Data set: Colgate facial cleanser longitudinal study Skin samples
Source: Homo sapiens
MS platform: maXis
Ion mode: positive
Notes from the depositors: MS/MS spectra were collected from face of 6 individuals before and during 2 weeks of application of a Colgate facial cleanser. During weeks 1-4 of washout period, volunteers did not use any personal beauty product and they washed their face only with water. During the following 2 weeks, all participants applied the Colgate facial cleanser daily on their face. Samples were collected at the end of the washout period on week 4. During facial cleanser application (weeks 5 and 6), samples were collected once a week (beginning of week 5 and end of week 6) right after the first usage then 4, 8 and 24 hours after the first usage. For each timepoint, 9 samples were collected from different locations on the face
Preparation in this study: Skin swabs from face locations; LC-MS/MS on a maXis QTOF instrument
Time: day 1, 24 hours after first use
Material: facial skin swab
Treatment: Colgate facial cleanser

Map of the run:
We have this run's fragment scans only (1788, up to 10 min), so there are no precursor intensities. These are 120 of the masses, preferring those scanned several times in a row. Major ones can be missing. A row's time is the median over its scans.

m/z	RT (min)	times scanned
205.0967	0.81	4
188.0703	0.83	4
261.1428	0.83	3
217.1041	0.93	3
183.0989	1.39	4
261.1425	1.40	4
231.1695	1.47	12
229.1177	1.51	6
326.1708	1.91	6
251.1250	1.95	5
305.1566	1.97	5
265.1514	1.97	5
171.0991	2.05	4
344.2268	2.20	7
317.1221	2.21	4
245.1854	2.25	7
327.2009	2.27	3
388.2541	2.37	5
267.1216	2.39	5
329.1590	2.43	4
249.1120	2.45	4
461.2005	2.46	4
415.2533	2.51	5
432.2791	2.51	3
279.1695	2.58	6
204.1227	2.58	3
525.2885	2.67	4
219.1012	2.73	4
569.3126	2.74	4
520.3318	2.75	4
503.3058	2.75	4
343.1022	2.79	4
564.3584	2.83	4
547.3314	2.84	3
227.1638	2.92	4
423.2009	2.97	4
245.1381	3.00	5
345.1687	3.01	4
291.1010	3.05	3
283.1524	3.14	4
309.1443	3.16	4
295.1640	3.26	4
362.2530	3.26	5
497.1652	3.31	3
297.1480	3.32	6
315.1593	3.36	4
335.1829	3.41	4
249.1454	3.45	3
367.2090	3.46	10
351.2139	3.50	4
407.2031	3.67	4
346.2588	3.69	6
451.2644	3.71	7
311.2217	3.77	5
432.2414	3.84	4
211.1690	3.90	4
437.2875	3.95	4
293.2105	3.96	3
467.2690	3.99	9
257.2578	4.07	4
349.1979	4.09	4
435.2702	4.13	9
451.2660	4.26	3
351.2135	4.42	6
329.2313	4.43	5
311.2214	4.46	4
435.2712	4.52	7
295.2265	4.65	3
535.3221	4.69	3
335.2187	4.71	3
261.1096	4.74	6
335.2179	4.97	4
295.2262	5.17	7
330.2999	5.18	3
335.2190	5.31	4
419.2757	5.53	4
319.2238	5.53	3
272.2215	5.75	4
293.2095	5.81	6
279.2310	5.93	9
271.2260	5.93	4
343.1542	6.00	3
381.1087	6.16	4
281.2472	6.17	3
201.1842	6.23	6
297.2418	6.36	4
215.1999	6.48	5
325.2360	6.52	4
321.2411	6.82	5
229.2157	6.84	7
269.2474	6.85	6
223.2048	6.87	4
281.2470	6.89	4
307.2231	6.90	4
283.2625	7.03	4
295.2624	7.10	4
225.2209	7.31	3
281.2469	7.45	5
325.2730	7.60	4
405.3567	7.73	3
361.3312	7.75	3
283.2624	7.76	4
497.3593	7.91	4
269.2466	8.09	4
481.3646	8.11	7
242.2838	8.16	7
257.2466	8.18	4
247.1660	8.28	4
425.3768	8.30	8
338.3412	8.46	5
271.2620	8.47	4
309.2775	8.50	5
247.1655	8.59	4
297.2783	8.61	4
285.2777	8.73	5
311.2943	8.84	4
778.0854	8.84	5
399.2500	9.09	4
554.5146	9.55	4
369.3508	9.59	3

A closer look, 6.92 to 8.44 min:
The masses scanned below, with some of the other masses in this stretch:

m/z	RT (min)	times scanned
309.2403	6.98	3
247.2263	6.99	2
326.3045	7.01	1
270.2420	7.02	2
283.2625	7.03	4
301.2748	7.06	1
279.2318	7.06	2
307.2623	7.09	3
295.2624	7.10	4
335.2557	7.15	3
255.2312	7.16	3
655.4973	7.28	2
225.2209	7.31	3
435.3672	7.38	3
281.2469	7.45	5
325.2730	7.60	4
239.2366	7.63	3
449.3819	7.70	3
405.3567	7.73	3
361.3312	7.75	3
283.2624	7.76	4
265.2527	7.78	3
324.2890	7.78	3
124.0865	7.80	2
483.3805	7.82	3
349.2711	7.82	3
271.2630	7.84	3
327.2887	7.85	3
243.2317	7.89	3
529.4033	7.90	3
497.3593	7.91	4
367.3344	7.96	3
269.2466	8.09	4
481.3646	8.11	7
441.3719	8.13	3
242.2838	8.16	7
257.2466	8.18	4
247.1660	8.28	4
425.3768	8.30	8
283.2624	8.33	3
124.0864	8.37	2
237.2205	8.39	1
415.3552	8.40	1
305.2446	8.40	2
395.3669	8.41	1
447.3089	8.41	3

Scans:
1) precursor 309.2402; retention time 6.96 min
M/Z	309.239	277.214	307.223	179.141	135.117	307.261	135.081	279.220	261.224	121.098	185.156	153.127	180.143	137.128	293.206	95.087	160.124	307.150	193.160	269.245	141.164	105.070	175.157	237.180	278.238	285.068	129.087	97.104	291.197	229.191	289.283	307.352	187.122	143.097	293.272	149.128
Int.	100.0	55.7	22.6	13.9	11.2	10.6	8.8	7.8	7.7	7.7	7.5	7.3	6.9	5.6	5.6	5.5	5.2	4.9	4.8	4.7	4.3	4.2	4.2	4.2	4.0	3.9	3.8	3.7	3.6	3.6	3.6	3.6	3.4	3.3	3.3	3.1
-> Ion formula probably C19H33O3+.
Peaks:
309.239 precursor
277.214 C18H29O2+
179.141 C12H19O+
153.127 C10H17O+
141.164 C10H21+
135.117 C10H15+
135.081 C9H11O+
105.070 C8H9+

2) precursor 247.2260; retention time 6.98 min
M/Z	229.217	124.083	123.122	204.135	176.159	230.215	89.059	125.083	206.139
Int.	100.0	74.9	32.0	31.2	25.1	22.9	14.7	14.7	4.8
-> Ion formula probably C14H31O3+.

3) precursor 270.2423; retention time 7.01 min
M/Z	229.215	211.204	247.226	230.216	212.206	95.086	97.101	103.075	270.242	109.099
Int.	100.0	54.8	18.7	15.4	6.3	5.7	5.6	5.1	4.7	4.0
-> Ion formula probably C16H32NO2+.
Peaks:
270.242 precursor
229.215 C14H29O2+
211.204 C14H27O+
103.075 C5H11O2+
97.101 C7H13+
95.086 C7H11+

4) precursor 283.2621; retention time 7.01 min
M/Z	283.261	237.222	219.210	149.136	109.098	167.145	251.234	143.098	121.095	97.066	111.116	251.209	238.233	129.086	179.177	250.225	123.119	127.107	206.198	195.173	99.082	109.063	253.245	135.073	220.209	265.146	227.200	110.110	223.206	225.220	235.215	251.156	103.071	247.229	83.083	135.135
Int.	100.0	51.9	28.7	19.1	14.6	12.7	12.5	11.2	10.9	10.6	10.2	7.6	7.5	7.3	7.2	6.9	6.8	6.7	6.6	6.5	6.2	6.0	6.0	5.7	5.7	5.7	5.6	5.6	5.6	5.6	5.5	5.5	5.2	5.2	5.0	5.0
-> Likely the lipid FA 16:1 ethyl ester (C18H34O2, [M+H]+).

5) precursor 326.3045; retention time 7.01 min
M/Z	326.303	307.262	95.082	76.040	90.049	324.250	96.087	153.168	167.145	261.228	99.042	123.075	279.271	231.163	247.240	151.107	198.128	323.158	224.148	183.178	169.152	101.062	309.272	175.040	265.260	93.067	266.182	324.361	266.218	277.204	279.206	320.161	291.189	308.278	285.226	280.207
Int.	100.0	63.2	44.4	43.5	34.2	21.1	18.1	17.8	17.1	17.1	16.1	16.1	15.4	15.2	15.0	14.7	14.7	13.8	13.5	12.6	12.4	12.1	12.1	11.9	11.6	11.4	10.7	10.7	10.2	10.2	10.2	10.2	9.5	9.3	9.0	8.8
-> Ion formula probably C20H40NO2+. Some main peaks are unassigned, so the spectrum may be mixed.

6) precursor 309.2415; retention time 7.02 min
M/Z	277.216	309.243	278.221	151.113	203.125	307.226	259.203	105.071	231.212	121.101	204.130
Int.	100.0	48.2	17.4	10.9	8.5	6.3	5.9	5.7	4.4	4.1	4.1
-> Ion formula C19H33O3+; adduct and structure open. Class: Fatty Acyls.
Peaks:
309.243 precursor
277.216 C18H29O2+
259.203 C18H27O+
121.101 C9H13+
105.071 C8H9+

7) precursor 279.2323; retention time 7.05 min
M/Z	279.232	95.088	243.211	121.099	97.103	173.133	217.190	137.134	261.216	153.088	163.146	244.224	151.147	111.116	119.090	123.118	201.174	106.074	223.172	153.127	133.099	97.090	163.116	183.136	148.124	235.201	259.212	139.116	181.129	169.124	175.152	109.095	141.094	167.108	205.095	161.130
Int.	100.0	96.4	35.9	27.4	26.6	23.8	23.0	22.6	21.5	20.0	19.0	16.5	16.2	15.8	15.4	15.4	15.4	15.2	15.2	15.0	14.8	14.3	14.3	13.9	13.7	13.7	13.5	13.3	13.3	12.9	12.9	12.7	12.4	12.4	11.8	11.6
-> Ion formula C18H31O2+; adduct and structure open. Some main peaks are unassigned, so the spectrum may be mixed.

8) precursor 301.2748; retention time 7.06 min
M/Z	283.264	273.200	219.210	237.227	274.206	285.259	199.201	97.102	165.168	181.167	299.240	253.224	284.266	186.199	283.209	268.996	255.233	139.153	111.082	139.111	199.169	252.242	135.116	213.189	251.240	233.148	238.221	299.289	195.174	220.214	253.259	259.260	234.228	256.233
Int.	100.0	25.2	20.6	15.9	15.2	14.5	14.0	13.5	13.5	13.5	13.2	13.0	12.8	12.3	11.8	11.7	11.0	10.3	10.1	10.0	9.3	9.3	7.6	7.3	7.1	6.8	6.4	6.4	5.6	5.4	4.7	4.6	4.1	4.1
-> Ion formula probably C18H37O3+.

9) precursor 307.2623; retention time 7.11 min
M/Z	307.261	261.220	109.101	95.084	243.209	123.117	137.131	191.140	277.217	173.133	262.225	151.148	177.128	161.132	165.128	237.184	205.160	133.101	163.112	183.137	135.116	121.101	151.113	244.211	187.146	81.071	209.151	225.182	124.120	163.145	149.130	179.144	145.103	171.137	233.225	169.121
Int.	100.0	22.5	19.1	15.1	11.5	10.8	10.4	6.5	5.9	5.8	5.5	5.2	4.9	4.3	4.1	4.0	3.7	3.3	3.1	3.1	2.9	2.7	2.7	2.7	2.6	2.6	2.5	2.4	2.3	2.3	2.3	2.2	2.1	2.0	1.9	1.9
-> A weak lead: FA 18:3 ethyl ester, C20H34O2, [M+H]+.
Peaks:
307.261 precursor
277.217 C18H29O2+
261.220 C18H29O+
243.209 C18H27+
237.184 C15H25O2+
233.225 C17H29+
209.151 C13H21O2+
183.137 C11H19O2+
171.137 C10H19O2+
169.121 C10H17O2+
163.112 C11H15O+
161.132 C12H17+
151.148 C11H19+
137.131 C10H17+
135.116 C10H15+
133.101 C10H13+
123.117 C9H15+
121.101 C9H13+
109.101 C8H13+
95.084 C7H11+
81.071 C6H9+

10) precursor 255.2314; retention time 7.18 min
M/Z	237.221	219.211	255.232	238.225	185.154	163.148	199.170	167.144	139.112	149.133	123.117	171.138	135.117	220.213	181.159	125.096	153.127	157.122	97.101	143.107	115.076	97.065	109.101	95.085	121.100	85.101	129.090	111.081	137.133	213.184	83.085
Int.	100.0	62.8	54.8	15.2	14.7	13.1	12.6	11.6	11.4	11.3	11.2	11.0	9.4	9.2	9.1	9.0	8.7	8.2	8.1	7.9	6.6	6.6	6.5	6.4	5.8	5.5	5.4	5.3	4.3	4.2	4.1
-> Ion formula C16H31O2+; adduct and structure open.
Peaks:
255.232 precursor
237.221 C16H29O+
219.211 C16H27+
213.184 C13H25O2+
199.170 C12H23O2+
185.154 C11H21O2+
181.159 C12H21O+
171.138 C10H19O2+
157.122 C9H17O2+
153.127 C10H17O+
143.107 C8H15O2+
139.112 C9H15O+
137.133 C10H17+
135.117 C10H15+
129.090 C7H13O2+
125.096 C8H13O+
123.117 C9H15+
121.100 C9H13+
115.076 C6H11O2+
111.081 C7H11O+
109.101 C8H13+
97.101 C7H13+
97.065 C6H9O+
95.085 C7H11+
85.101 C6H13+
83.085 C6H11+

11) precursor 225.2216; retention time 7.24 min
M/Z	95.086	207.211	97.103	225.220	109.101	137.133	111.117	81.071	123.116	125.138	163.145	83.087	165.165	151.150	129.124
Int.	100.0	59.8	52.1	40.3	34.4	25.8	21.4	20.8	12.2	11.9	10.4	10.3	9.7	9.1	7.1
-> Ion formula C15H29O+; adduct and structure open.
Peaks:
225.220 precursor
207.211 C15H27+
137.133 C10H17+
123.116 C9H15+
111.117 C8H15+
109.101 C8H13+
95.086 C7H11+

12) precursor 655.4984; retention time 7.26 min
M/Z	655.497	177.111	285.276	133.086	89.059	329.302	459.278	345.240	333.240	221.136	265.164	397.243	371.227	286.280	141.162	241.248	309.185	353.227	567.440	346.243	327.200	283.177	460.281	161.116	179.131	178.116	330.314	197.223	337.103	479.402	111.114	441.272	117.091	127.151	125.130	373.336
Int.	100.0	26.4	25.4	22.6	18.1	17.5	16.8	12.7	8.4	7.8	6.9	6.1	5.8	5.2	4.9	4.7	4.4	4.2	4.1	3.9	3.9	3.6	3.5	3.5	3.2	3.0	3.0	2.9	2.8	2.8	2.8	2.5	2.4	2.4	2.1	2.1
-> Likely formula C34H70O11 ([M+H]+, ion C34H71O11+). Class: Organooxygen compounds.
Peaks:
655.497 precursor
459.278 C20H43O11+
397.243 C18H37O9+
371.227 C16H35O9+
345.240 C22H33O3+
333.240 C21H33O3+
329.302 C20H41O3+
327.200 C14H31O8+
309.185 C21H25O2+
285.276 C18H37O2+
265.164 C12H25O6+
177.111 C8H17O4+
161.116 C8H17O3+
133.086 C6H13O3+
117.091 C6H13O2+
89.059 C4H9O2+
Chance of each structure for C34H70O11 [M+H]+:
CCCCCCCCCCCCCCOCCOCCOCCOCCOCCOCCOCCOCCOCCOCCO, p=47%
none of these, p=53%

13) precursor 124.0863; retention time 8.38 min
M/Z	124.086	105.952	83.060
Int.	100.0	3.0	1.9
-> Ion formula probably C6H10N3+. This scan alone may not settle the call.

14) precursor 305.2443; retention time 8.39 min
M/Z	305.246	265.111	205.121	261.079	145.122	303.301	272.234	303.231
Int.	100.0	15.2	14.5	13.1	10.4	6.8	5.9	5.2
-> Ion formula probably C20H33O2+. This scan alone may not settle the call.

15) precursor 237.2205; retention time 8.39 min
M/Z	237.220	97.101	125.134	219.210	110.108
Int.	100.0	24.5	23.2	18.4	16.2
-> Likely formula C16H28O ([M+H]+, ion C16H29O+).
Peaks:
237.220 precursor
219.210 C16H27+
97.101 C7H13+
Chance of each structure for C16H28O [M+H]+:
1-ethenyl-3,5-dimethyl-13-oxabicyclo[10.1.0]tridecane, C=CC12CC(C)CC(C)CCCCCCC1O2, p=9%
17-oxabicyclo[11.3.1]heptadec-1(16)-ene, C1=C2CCCCCCCCCCCC(CC1)O2, p=4%
CC1=CCC(CC2CC(O)CCC2C)C1(C)C, p=4%
2-(2-bicyclo[2.2.1]heptanyl)-1-(1-methylcyclohexyl)ethanol, CC1(C(O)CC2CC3CCC2C3)CCCCC1, p=3%
none of these, p=80%

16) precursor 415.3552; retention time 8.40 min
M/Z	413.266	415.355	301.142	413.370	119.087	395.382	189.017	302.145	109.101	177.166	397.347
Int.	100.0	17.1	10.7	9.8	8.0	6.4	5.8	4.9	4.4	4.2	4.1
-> Ion formula probably C28H47O2+. This scan alone may not settle the call. Some main peaks are unassigned, so the spectrum may be mixed.

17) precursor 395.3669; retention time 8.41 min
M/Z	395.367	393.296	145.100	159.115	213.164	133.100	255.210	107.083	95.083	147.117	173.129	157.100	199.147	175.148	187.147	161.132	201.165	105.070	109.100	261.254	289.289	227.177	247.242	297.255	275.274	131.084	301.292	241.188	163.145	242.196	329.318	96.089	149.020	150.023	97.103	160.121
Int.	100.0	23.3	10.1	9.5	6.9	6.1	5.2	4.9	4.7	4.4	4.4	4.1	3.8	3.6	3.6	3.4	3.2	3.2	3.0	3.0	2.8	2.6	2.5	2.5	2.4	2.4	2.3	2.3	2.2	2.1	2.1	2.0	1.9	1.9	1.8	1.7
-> Ion formula C29H47+; adduct and structure open. This scan alone may not settle the call.
Peaks:
395.367 precursor
329.318 C24H41+
297.255 C22H33+
289.289 C21H37+
275.274 C20H35+
255.210 C19H27+
247.242 C18H31+
227.177 C17H23+
213.164 C16H21+
199.147 C15H19+
187.147 C14H19+
175.148 C13H19+
161.132 C12H17+
157.100 C12H13+
147.117 C11H15+
145.100 C11H13+
133.100 C10H13+
109.100 C8H13+
105.070 C8H9+

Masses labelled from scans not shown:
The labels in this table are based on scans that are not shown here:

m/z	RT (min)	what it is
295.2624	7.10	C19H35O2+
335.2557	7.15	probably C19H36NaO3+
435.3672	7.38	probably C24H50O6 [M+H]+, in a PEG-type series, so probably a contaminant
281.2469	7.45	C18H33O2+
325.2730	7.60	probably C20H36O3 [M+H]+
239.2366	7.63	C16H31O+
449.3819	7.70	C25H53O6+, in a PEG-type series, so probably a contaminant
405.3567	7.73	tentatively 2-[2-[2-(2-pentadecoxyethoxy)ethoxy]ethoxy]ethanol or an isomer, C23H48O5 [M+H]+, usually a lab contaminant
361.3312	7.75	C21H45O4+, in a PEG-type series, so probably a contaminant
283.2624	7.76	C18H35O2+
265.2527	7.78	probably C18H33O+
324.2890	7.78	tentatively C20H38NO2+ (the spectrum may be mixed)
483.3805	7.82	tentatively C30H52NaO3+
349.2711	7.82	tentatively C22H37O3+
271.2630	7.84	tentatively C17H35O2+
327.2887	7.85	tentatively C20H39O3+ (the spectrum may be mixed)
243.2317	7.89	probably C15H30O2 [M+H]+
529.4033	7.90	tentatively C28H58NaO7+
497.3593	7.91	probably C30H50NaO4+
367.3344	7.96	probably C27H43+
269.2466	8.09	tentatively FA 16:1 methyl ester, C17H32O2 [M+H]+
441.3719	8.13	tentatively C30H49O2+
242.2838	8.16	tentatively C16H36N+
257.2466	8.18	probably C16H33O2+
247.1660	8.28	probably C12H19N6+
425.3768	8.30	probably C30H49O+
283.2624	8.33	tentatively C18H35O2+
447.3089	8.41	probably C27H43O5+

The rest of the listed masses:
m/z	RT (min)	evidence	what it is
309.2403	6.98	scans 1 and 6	tentatively C19H33O3+
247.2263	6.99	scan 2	tentatively C14H31O3+
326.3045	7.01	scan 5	tentatively C20H40NO2+ (the spectrum may be mixed)
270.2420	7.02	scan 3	tentatively C16H32NO2+
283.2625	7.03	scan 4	likely FA 16:1 ethyl ester, C18H34O2 [M+H]+
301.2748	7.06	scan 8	tentatively C18H37O3+
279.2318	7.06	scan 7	probably C18H31O2+ (the spectrum may be mixed)
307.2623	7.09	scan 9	tentatively FA 18:3 ethyl ester, C20H34O2 [M+H]+
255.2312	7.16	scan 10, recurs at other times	C16H31O2+ (perhaps background, or a peak's tail)
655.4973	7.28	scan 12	probably C34H70O11 [M+H]+
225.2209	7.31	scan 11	C15H29O+
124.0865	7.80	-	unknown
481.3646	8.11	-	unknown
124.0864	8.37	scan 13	tentatively C6H10N3+
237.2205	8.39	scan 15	probably C16H28O [M+H]+
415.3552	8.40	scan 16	tentatively C28H47O2+ (the spectrum may be mixed)
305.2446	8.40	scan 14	tentatively C20H33O2+
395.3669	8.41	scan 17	probably C29H47+